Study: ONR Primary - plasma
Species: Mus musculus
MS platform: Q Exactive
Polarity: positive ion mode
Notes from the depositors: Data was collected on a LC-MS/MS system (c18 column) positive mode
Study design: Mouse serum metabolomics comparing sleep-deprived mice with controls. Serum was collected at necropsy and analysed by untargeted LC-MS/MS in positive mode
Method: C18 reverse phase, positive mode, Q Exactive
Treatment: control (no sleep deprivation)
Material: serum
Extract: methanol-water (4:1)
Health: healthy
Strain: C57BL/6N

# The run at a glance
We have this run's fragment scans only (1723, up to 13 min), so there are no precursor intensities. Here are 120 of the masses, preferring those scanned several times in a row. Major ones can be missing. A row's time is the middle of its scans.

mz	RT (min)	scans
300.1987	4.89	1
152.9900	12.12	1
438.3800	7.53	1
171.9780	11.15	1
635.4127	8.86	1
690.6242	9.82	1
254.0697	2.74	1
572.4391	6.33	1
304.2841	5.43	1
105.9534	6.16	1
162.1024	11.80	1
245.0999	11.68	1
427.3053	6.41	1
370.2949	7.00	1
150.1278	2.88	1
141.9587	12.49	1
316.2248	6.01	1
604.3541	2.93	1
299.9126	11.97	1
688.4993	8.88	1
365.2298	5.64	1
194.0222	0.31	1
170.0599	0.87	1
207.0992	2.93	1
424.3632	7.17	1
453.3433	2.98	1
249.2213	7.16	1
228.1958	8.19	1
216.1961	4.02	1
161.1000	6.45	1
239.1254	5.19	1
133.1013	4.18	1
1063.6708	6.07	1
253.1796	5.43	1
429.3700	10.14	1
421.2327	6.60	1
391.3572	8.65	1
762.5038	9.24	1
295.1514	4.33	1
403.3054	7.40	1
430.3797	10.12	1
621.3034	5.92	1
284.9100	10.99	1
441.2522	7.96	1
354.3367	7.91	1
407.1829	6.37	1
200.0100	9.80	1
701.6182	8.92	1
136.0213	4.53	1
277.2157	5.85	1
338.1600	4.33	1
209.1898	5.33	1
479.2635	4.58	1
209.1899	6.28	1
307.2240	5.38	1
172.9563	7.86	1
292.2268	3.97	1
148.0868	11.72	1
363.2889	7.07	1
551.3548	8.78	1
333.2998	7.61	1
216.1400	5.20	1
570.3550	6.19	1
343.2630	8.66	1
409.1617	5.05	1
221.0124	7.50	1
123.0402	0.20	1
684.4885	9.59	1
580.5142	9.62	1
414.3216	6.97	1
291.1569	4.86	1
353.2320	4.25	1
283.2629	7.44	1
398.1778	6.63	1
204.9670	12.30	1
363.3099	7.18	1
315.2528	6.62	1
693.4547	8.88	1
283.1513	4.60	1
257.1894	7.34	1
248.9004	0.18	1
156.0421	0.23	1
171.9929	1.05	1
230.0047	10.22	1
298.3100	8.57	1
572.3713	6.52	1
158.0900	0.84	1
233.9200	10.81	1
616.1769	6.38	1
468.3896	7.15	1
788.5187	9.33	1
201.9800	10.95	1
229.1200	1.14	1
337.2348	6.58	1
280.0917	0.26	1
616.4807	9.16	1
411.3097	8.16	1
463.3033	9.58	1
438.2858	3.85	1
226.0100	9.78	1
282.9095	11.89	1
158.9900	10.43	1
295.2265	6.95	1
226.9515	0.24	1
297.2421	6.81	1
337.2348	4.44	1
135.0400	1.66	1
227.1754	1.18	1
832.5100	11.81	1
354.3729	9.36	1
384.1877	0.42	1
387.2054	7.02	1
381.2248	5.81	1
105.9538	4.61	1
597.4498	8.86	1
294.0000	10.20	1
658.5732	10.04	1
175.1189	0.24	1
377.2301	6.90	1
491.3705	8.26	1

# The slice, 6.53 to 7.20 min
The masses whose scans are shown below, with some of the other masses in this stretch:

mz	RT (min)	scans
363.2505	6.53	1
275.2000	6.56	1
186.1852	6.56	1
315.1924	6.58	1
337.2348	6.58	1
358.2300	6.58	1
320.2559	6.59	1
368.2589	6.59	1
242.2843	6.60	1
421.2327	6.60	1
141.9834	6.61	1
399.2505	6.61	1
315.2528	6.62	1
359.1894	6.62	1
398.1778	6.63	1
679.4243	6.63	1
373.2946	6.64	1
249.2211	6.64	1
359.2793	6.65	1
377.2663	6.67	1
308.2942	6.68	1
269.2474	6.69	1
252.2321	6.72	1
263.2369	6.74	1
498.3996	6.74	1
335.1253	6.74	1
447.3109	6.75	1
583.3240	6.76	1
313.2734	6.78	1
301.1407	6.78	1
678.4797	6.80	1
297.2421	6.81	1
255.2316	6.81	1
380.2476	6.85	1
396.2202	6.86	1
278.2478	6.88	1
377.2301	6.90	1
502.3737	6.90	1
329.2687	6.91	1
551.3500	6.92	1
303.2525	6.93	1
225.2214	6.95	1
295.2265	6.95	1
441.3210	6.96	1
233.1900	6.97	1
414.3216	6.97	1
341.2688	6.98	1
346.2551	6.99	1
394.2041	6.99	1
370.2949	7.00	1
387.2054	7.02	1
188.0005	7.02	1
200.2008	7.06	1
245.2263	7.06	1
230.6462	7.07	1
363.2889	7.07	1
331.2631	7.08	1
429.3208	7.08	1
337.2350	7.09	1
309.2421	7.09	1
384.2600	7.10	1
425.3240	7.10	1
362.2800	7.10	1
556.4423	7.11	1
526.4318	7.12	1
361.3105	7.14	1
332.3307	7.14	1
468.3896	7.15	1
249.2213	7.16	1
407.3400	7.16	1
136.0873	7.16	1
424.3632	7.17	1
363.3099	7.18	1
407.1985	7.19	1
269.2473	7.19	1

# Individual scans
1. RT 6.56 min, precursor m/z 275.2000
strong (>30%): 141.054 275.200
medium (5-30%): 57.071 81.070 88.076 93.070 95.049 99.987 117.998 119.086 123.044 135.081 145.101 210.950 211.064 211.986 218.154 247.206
Precursor loses CO to 247.206. Small ions: 145.101 C11H13+, 135.081 C9H11O+, 123.044 C7H7O2+, 119.086 C9H11+, 95.049 C6H7O+, 93.070 C7H9+, 81.070 C6H9+, 57.071 C4H9+.

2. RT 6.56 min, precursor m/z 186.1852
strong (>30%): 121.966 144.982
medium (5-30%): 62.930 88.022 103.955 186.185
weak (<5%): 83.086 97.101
Best ion formula, uncertain: C11H24NO+. This spectrum alone may not be enough to confirm it. Much of the strong signal is not assigned to this ion.

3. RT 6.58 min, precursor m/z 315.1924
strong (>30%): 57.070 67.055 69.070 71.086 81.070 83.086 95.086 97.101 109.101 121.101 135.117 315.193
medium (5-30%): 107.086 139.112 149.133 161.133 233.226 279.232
Best ion formula, uncertain: C18H28NaO3+. Another ion of the same compound would help confirm this. Estimated probability 0.67.
Fragment ions: 315.193 C18H28NaO3+ (precursor); 161.133 C12H17+ loss of C6H11NaO3; 149.133 C11H17+ loss of C7H11NaO3; 139.112 C9H15O+ loss of C9H13NaO2; 135.117 C10H15+ loss of C8H13NaO3; 121.101 C9H13+ loss of C9H15NaO3; 109.101 C8H13+; 107.086 C8H11+; 97.101 C7H13+; 95.086 C7H11+; 83.086 C6H11+; 81.070 C6H9+; 71.086 C5H11+; 69.070 C5H9+; 67.055 C5H7+; 57.070 C4H9+

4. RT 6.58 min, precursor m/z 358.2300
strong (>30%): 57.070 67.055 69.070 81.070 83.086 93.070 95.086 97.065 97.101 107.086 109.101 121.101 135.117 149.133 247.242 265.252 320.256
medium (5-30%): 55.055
Small ions: 149.133 C11H17+, 135.117 C10H15+, 121.101 C9H13+, 109.101 C8H13+, 107.086 C8H11+, 97.101 C7H13+, 97.065 C6H9O+, 95.086 C7H11+, 93.070 C7H9+, 83.086 C6H11+, 81.070 C6H9+, 69.070 C5H9+, 67.055 C5H7+, 57.070 C4H9+, 55.055 C4H7+.

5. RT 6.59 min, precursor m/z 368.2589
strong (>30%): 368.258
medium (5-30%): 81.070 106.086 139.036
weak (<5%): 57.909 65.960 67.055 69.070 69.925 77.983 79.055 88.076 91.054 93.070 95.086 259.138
Best ion formula, uncertain: C24H34NO2+. This scan alone may not settle the call. Estimated probability 0.80.
Fragment ions: 368.258 C24H34NO2+ (precursor); 106.086 C4H12NO2+; 95.086 C7H11+; 93.070 C7H9+; 91.054 C7H7+; 88.076 C4H10NO+; 81.070 C6H9+; 79.055 C6H7+; 69.070 C5H9+; 67.055 C5H7+

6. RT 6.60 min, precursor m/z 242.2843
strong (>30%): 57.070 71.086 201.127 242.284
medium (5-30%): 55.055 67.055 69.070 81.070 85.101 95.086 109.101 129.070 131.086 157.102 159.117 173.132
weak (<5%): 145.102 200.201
The ion is C16H36N+.

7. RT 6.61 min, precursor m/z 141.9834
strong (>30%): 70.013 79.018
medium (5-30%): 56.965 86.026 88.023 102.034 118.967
Small ions: 79.018 C5H3O+.

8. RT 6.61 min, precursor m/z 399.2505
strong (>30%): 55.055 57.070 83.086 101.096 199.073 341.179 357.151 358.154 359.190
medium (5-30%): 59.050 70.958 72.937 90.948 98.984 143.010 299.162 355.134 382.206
[M+H]+ of C18H39O7P; best candidate, uncertain: Tri(butoxyethyl)phosphate, CCCCOCCOP(=O)(OCCOCCCC)OCCOCCCC. Estimated probability 0.65. Likely class: Organic phosphoric acids and derivatives.
Candidates for C18H39O7P [M+H]+, with the chance of each: Tri(butoxyethyl)phosphate, CCCCOCCOP(=O)(OCCOCCCC)OCCOCCCC: 65%; tris(2-butan-2-yloxyethyl) phosphate, CCC(C)OCCOP(=O)(OCCOC(C)CC)OCCOC(C)CC: 5%; tris[2-(2-methylpropoxy)ethyl] phosphate, CC(C)COCCOP(=O)(OCCOCC(C)C)OCCOCC(C)C: 5%; other: 25%
Fragment ions: 299.162 C12H28O6P+ loss of C6H12O; 199.073 C6H16O5P+; 143.010 C2H8O5P+; 101.096 C6H13O+; 98.984 H4O4P+; 83.086 C6H11+; 59.050 C3H7O+; 57.070 C4H9+; 55.055 C4H7+

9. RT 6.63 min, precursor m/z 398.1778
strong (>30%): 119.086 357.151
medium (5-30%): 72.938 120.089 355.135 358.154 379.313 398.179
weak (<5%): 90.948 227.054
Reads as iron adduct ion (FeC16H38O5S+). Estimated probability 0.50.

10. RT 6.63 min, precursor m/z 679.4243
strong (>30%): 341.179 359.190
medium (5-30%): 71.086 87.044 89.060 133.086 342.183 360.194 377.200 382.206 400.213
Small ions: 133.086 C6H13O3+, 89.060 C4H9O2+, 87.044 C4H7O2+, 71.086 C5H11+.

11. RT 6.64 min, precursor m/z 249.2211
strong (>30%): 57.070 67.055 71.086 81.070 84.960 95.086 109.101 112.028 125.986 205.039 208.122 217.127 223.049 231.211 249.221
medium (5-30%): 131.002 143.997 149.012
The ion is C17H29O+. Much of the strong signal is not assigned to this ion.

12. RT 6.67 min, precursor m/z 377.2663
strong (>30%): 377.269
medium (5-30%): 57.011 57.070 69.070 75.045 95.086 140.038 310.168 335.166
Small ions: 95.086 C7H11+, 75.045 C3H7O2+, 69.070 C5H9+, 57.070 C4H9+.

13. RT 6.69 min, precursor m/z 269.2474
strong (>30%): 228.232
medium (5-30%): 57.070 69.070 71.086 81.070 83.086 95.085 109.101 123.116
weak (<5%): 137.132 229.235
The ion is C17H33O2+. Estimated probability 0.99.
Fragment ions: 137.132 C10H17+ loss of C7H16O2; 123.116 C9H15+ loss of C8H18O2; 109.101 C8H13+ loss of C9H20O2; 95.085 C7H11+ loss of C10H22O2; 83.086 C6H11+ loss of C11H22O2; 81.070 C6H9+ loss of C11H24O2; 71.086 C5H11+ loss of C12H22O2; 69.070 C5H9+; 57.070 C4H9+

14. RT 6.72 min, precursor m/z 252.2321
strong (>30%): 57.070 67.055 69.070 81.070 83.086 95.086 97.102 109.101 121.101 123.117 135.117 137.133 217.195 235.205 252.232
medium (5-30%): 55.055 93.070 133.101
Tentatively the lipid FA 16:2 amide (C16H29NO, [M+H]+). Estimated probability 0.55.
Fragment ions: 252.232 C16H30NO+ (precursor); 235.205 C16H27O+ loss of NH3; 217.195 C16H25+ loss of H2O + NH3; 137.133 C10H17+ loss of C6H13NO; 135.117 C10H15+ loss of C6H15NO; 133.101 C10H13+; 123.117 C9H15+ loss of C7H15NO; 121.101 C9H13+ loss of C7H17NO; 109.101 C8H13+ loss of C8H17NO; 97.102 C7H13+ loss of C9H17NO; 95.086 C7H11+ loss of C9H19NO; 93.070 C7H9+ loss of C9H21NO; 83.086 C6H11+ loss of C10H19NO; 81.070 C6H9+ loss of C10H21NO; 69.070 C5H9+ loss of C11H21NO; 67.055 C5H7+ loss of C11H23NO; 57.070 C4H9+ loss of C12H21NO; 55.055 C4H7+ loss of C12H23NO

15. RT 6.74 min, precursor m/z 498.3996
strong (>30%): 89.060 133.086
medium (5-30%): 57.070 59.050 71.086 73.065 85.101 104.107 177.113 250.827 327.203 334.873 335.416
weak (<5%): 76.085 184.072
[M+NH4]+ of C25H52O8; a weak lead is CCCCCCCCCCCOCCOCCOCCOCCOCCOCCOCCO or something close to it. Estimated probability 0.69.
Fragment ions: 327.203 C14H31O8+ loss of C11H25N; 177.113 C8H17O4+; 133.086 C6H13O3+; 89.060 C4H9O2+; 85.101 C6H13+; 73.065 C4H9O+; 71.086 C5H11+; 59.050 C3H7O+; 57.070 C4H9+

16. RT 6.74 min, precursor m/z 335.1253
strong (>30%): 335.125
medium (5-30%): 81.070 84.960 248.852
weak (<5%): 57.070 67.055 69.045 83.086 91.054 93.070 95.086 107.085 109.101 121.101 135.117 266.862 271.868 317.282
Best ion formula, uncertain: C19H20NaO4+. Another ion of the same compound would help confirm this. Estimated probability 0.89.
Fragment ions: 335.125 C19H20NaO4+ (precursor); 135.117 C10H15+; 121.101 C9H13+; 109.101 C8H13+; 107.085 C8H11+; 95.086 C7H11+; 93.070 C7H9+; 91.054 C7H7+; 83.086 C6H11+; 81.070 C6H9+; 67.055 C5H7+; 57.070 C4H9+

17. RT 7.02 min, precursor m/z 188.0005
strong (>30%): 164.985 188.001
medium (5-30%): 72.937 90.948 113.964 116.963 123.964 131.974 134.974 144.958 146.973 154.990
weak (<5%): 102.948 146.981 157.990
Likely inorganic or metal-containing ion. Estimated probability 0.80.

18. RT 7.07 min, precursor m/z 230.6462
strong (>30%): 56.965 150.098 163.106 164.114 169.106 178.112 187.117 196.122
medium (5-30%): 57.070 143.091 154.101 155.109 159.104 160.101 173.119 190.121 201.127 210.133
Not annotated.

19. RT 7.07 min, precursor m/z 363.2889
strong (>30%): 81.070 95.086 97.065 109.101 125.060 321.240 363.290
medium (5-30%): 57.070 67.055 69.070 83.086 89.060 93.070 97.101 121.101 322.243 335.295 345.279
Best ion formula, uncertain: C23H39O3+. Estimated probability 0.69.
Fragment ions: 363.290 C23H39O3+ (precursor); 345.279 C23H37O2+ loss of H2O; 335.295 C22H39O2+ loss of CO; 125.060 C7H9O2+; 121.101 C9H13+; 109.101 C8H13+; 97.101 C7H13+; 97.065 C6H9O+; 95.086 C7H11+; 93.070 C7H9+; 83.086 C6H11+; 81.070 C6H9+; 69.070 C5H9+; 67.055 C5H7+; 57.070 C4H9+

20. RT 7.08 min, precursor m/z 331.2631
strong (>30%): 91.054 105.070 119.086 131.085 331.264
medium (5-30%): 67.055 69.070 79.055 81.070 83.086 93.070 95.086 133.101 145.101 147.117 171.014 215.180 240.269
Ion C22H35O2+, likely [M+H]+ of C22H34O2; structure open. Estimated probability 0.79. Likely class: Fatty Acyls.
Fragment ions: 331.264 C22H35O2+ (precursor); 215.180 C16H23+ loss of C6H12O2; 147.117 C11H15+ loss of C11H20O2; 145.101 C11H13+ loss of C11H22O2; 133.101 C10H13+ loss of C12H22O2; 131.085 C10H11+; 119.086 C9H11+; 105.070 C8H9+; 95.086 C7H11+; 93.070 C7H9+; 91.054 C7H7+; 83.086 C6H11+; 81.070 C6H9+; 79.055 C6H7+; 69.070 C5H9+; 67.055 C5H7+

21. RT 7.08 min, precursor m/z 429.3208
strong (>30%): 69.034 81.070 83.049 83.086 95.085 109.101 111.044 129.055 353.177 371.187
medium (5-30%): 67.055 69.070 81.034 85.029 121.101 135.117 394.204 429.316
[M+H]+ of C24H44O6; a weak lead is Sorbitan monooleate, CCCCCCCCC=CCCCCCCCC(=O)OCC(O)C1OCC(O)C1O or something close to it. Estimated probability 0.52. Likely class: Fatty Acyls.
Candidates for C24H44O6 [M+H]+, with the chance of each: Sorbitan monooleate, CCCCCCCCC=CCCCCCCCC(=O)OCC(O)C1OCC(O)C1O: 48%; CCCCCCCCC=CCCCCCCCC(=O)OC(CO)C1OCC(O)C1O: 5%; other: 47%
Fragment ions: 135.117 C10H15+; 129.055 C6H9O3+; 121.101 C9H13+; 111.044 C6H7O2+; 109.101 C8H13+; 95.085 C7H11+; 85.029 C4H5O2+; 83.086 C6H11+; 83.049 C5H7O+; 81.070 C6H9+; 81.034 C5H5O+; 69.070 C5H9+; 69.034 C4H5O+; 67.055 C5H7+

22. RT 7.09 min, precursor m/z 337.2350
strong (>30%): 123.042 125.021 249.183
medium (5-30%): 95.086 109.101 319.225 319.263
Best ion formula, uncertain: C18H34NaO4+. Another ion of the same compound would help confirm this. Estimated probability 0.84.
Fragment ions: 319.225 C18H32NaO3+ loss of H2O; 249.183 C14H26NaO2+ loss of C4H8O2; 125.021 C4H6NaO3+; 123.042 C5H8NaO2+; 109.101 C8H13+; 95.086 C7H11+

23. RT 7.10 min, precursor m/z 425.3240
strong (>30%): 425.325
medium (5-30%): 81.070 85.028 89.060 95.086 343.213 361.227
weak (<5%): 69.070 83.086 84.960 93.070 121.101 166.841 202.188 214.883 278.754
Small ions: 121.101 C9H13+, 95.086 C7H11+, 93.070 C7H9+, 89.060 C4H9O2+, 85.028 C4H5O2+, 83.086 C6H11+, 81.070 C6H9+, 69.070 C5H9+.

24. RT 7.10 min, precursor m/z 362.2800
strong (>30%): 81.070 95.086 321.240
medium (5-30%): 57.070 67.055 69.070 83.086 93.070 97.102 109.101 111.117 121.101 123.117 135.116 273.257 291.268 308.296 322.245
Small ions: 135.116 C10H15+, 123.117 C9H15+, 121.101 C9H13+, 111.117 C8H15+, 109.101 C8H13+, 97.102 C7H13+, 95.086 C7H11+, 93.070 C7H9+, 83.086 C6H11+, 81.070 C6H9+, 69.070 C5H9+, 67.055 C5H7+, 57.070 C4H9+.

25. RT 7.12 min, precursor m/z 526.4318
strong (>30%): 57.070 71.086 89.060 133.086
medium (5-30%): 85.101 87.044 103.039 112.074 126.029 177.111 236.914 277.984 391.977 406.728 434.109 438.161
[M+NH4]+ of C27H56O8; a weak lead is CCCCCCCCCCCCCOCCOCCOCCOCCOCCOCCOCCO or something close to it. Estimated probability 0.67. Likely class: Organooxygen compounds.
Fragment ions: 103.039 C4H7O3+; 87.044 C4H7O2+; 85.101 C6H13+; 71.086 C5H11+; 57.070 C4H9+

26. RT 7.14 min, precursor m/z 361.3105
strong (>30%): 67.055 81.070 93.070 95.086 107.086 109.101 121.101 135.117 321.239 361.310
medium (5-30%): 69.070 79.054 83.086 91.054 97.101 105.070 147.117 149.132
Likely the lipid FA 24:4 (C24H40O2, [M+H]+). Estimated probability 0.83.
Fragment ions: 361.310 C24H41O2+ (precursor); 149.132 C11H17+; 147.117 C11H15+; 135.117 C10H15+; 121.101 C9H13+; 109.101 C8H13+; 107.086 C8H11+; 105.070 C8H9+; 97.101 C7H13+; 95.086 C7H11+; 93.070 C7H9+; 91.054 C7H7+; 83.086 C6H11+; 81.070 C6H9+; 79.054 C6H7+; 69.070 C5H9+; 67.055 C5H7+

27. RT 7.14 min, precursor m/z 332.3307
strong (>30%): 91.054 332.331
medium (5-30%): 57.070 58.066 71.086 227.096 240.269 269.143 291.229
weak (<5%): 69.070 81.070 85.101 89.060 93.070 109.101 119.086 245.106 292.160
[M]+ of C23H42N; probably Benzyl-dimethyl-tetradecylammonium, CCCCCCCCCCCCCC[N+](C)(C)Cc1ccccc1 or a near isomer. Estimated probability 0.90. Likely class: Benzene and substituted derivatives.
Fragment ions: 332.331 C23H42N+ (precursor); 240.269 C16H34N+ loss of C7H8; 119.086 C9H11+; 109.101 C8H13+; 93.070 C7H9+; 91.054 C7H7+; 85.101 C6H13+; 81.070 C6H9+; 71.086 C5H11+; 69.070 C5H9+; 58.066 C3H8N+; 57.070 C4H9+

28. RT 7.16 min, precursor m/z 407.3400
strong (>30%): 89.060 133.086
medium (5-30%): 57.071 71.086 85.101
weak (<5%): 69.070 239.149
Small ions: 133.086 C6H13O3+, 89.060 C4H9O2+, 85.101 C6H13+, 71.086 C5H11+, 57.071 C4H9+.

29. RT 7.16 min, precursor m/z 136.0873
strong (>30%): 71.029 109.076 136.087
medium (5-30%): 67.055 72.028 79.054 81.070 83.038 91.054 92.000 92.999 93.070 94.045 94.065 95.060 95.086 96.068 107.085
The ion is C7H10N3+.

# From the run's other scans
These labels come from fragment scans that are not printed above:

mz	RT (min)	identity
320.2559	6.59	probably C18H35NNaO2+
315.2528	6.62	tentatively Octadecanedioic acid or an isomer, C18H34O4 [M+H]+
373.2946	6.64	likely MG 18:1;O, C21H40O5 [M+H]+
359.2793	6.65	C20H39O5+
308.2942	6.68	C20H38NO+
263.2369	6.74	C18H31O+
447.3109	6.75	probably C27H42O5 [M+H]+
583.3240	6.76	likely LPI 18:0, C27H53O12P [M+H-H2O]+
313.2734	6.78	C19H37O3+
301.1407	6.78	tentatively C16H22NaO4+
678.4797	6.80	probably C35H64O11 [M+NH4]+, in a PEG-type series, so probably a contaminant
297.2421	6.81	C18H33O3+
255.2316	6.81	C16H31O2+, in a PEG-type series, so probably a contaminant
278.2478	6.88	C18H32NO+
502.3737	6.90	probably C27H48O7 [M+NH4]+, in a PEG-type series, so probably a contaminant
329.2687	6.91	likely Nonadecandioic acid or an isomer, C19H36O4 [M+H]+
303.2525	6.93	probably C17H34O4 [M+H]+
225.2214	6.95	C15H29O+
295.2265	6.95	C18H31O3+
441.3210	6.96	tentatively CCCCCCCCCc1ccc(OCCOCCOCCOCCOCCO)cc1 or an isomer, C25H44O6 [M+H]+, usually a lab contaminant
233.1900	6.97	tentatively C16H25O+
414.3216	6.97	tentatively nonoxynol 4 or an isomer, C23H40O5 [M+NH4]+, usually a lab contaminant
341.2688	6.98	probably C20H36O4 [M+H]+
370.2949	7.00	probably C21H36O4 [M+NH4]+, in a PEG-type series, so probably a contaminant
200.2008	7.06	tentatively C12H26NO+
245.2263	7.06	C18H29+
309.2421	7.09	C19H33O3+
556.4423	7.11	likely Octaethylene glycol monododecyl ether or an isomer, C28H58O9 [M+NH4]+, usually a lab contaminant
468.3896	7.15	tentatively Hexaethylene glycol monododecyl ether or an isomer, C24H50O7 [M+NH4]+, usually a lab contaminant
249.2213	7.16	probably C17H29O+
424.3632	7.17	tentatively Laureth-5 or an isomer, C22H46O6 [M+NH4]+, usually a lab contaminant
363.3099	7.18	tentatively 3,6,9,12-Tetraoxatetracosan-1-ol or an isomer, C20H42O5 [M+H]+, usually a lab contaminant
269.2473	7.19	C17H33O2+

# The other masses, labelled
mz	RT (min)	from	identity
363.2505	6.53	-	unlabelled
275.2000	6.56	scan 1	unlabelled
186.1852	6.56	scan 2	tentatively C11H24NO+ (the spectrum may be mixed)
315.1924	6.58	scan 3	tentatively C18H28NaO3+
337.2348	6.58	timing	probably [M+Na]+ of the molecule that gives 315.2528 (tentatively Octadecanedioic acid or an isomer)
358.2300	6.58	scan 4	unlabelled
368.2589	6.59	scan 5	tentatively C24H34NO2+
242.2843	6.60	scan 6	probably C16H36N+
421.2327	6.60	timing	probably [M+Na]+ of the molecule that gives 399.2505 (tentatively Tri(butoxyethyl)phosphate), usually a lab contaminant
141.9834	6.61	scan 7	unlabelled
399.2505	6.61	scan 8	tentatively Tri(butoxyethyl)phosphate, C18H39O7P [M+H]+, usually a lab contaminant
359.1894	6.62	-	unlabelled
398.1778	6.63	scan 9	probably an iron adduct ion
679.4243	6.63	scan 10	unlabelled
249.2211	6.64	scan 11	probably C17H29O+ (the spectrum may be mixed)
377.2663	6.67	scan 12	unlabelled
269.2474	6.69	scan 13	C17H33O2+
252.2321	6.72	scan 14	tentatively FA 16:2 amide, C16H29NO [M+H]+
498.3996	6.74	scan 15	tentatively CCCCCCCCCCCOCCOCCOCCOCCOCCOCCOCCO or an isomer, C25H52O8 [M+NH4]+, usually a lab contaminant
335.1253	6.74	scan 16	tentatively C19H20NaO4+
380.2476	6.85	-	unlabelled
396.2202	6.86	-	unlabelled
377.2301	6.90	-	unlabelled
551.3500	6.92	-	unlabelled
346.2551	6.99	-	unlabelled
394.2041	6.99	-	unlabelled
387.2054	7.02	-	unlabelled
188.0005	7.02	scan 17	probably an inorganic or metal-containing ion
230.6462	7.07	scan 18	unlabelled
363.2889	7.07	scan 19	tentatively C23H39O3+
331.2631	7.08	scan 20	probably C22H34O2 [M+H]+
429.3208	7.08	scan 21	tentatively Sorbitan monooleate or an isomer, C24H44O6 [M+H]+, usually a lab contaminant
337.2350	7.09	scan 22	tentatively C18H34NaO4+
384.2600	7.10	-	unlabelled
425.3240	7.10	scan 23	unlabelled
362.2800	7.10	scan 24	unlabelled
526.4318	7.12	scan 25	tentatively CCCCCCCCCCCCCOCCOCCOCCOCCOCCOCCOCCO or an isomer, C27H56O8 [M+NH4]+, usually a lab contaminant
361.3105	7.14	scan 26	likely FA 24:4, C24H40O2 [M+H]+
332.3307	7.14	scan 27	likely Benzyl-dimethyl-tetradecylammonium or an isomer, C23H42N [M]+, usually a lab contaminant
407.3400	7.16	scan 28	unlabelled
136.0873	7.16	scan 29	probably C7H10N3+
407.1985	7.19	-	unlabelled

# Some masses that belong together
- At 6.61 min, 2 masses probably come from one molecule, tentatively Tri(butoxyethyl)phosphate (C18H39O7P), usually a lab contaminant: 399.2505 [M+H]+ and 421.2327 [M+Na]+.
- At 6.62 min, 2 masses probably come from one molecule, tentatively Octadecanedioic acid or an isomer (C18H34O4): 315.2528 [M+H]+ and 337.2348 [M+Na]+.